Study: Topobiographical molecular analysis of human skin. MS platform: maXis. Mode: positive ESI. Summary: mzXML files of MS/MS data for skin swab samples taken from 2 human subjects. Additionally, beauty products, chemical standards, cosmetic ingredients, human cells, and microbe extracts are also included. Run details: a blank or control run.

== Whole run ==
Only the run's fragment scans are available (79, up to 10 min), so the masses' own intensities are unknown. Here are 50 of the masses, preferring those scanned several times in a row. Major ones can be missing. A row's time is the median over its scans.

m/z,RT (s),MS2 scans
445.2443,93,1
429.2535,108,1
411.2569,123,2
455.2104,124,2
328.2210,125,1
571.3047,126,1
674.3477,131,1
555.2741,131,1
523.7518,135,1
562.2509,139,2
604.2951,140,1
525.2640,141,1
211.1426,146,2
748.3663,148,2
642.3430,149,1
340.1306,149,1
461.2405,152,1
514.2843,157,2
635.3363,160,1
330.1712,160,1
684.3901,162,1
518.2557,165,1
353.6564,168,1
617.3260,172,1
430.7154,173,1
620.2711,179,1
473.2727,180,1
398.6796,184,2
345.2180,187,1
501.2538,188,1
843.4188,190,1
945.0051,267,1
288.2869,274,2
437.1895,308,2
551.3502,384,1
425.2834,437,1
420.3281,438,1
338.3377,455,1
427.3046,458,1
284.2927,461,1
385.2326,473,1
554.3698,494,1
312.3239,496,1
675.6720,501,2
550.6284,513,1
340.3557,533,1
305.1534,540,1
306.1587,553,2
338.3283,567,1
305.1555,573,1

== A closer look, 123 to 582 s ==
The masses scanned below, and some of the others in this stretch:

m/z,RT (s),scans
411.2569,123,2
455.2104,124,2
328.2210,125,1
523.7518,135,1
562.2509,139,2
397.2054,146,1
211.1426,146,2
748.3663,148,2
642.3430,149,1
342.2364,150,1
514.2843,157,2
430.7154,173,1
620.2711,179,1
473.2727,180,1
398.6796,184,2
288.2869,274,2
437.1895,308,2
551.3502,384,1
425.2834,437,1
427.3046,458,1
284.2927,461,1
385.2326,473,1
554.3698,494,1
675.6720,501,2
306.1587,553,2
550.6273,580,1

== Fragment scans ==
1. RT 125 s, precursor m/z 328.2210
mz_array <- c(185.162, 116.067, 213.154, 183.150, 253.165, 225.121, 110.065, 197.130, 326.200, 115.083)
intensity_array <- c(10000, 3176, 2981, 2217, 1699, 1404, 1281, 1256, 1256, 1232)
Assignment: Ion formula probably C16H30N3O4+.

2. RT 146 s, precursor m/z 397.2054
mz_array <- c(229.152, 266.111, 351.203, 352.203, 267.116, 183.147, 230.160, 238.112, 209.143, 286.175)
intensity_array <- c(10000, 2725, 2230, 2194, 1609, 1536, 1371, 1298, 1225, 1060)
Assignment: Ion formula probably C18H29N4O6+. A better scan would help confirm this.
Candidates for C18H28N4O6 [M+H]+, with the chance of each: CCC(C)C(NC(=O)C1CCCN1C(=O)CNC(=O)C1CCC(=O)N1)C(=O)O (in silico) (10%); other (90%)
Peak assignments: 351.203 = C17H27N4O4+ (loss of CH2O2); 286.175 = C13H24N3O4+ (loss of C5H5NO2); 266.111 = C12H16N3O4+ (loss of C6H13NO2); 229.152 = C11H21N2O3+ (loss of C7H8N2O3); 183.147 = C10H19N2O+

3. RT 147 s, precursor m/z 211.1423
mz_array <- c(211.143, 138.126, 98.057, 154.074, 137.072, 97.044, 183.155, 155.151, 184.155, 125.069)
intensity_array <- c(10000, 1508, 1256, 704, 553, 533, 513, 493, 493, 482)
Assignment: [M+H]+ of C11H18N2O2; a weak lead is Cyclo(proline-leucine), CC(C)CC1NC(=O)C2CCCN2C1=O or something close to it.

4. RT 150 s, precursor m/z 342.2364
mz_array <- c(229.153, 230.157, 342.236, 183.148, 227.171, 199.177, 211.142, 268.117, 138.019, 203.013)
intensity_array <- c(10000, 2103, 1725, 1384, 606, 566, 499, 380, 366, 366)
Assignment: [M+H]+ of C17H31N3O4; a weak lead is diprotin A, CCC(C)C(N)C(=O)N1CCCC1C(=O)NC(C(=O)O)C(C)CC or something close to it.
Candidates for C17H31N3O4 [M+H]+, with the chance of each: diprotin A, CCC(C)C(N)C(=O)N1CCCC1C(=O)NC(C(=O)O)C(C)CC (42%); CCC(C)C(N)C(=O)N1CCC(C(=O)NC(C(=O)O)C(C)C)CC1 (7%); Ile-Pro-Leu, CCC(C)C(N)C(=O)N1CCCC1C(=O)NC(CC(C)C)C(=O)O (4%); Leu-Pro-Ile, CCC(C)C(NC(=O)C1CCCN1C(=O)C(N)CC(C)C)C(=O)O (3%); other (44%)
Peak assignments: 342.236 = C17H32N3O4+ precursor; 229.153 = C11H21N2O3+ (loss of C6H11NO); 211.142 = C11H19N2O2+ (loss of C6H13NO2); 199.177 = C11H23N2O+ (loss of C6H9NO3); 183.148 = C10H19N2O+ (loss of C7H13NO3)

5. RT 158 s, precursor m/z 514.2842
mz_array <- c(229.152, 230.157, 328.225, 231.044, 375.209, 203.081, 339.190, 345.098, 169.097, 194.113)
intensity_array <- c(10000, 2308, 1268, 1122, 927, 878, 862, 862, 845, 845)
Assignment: Ion formula probably C22H44NO12+. Another ion of the same compound would help confirm this. Some main peaks are unassigned, so the spectrum may be mixed.

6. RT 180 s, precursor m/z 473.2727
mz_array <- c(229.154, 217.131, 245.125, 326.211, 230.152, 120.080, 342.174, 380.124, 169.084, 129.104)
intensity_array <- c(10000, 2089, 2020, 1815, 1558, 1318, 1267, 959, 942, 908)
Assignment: C25H37N4O5+; most likely C25H36N4O5 as [M+H]+. No structure assigned. A better scan would help confirm this.
Candidates for C25H36N4O5 [M+H]+, with the chance of each: CCC(C)C(NC(=O)C1CCCN1C(=O)C(Cc1ccccc1)NC(=O)C1CCCN1)C(=O)O (in silico) (14%); other (86%)
Peak assignments: 326.211 = C21H28NO2+ (loss of C4H9N3O3); 230.152 = C15H20NO+; 229.154 = C11H21N2O3+; 217.131 = C13H17N2O+; 169.084 = C9H13O3+; 120.080 = C8H10N+

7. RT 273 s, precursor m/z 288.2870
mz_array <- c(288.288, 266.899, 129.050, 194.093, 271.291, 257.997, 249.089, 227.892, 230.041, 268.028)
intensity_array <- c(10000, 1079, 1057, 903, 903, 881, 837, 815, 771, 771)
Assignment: Ion formula probably C17H38NO2+. A better scan would help confirm this.

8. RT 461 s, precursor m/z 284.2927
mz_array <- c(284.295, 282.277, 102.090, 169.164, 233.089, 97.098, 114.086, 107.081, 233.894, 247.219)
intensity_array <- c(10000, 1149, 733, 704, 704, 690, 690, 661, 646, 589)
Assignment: Ion formula probably C18H38NO+. A better scan would help confirm this.

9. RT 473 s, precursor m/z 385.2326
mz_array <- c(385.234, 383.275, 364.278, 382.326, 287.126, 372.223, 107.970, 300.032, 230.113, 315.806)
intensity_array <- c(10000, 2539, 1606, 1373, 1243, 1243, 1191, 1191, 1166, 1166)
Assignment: Ion formula probably C22H34NaO4+. Another ion of the same compound would help confirm this.

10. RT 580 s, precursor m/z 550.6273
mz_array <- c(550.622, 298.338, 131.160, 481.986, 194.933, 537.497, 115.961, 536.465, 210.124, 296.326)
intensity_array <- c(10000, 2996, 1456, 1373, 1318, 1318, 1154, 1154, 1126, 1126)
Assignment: Ion formula probably C38H80N+. A better scan would help confirm this. Some main peaks are unassigned, so the spectrum may be mixed.

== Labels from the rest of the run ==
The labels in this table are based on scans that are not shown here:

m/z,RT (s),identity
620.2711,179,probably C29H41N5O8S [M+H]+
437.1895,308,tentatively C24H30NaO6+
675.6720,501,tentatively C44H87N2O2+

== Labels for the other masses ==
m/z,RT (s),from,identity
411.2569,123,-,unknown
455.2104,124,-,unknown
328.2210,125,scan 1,tentatively C16H30N3O4+
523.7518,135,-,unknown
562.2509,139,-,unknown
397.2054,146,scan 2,tentatively C18H29N4O6+
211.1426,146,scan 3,"tentatively Cyclo(proline-leucine) or an isomer, C11H18N2O2 [M+H]+"
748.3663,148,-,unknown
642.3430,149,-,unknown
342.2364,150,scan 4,"tentatively diprotin A or an isomer, C17H31N3O4 [M+H]+"
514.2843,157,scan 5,tentatively C22H44NO12+ (the spectrum may be mixed)
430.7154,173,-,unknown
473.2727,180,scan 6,probably C25H36N4O5 [M+H]+
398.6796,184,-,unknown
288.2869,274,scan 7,tentatively C17H38NO2+
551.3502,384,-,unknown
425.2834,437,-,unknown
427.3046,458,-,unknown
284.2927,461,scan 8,tentatively C18H38NO+
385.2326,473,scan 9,tentatively C22H34NaO4+
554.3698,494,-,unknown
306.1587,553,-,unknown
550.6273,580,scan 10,tentatively C38H80N+ (the spectrum may be mixed)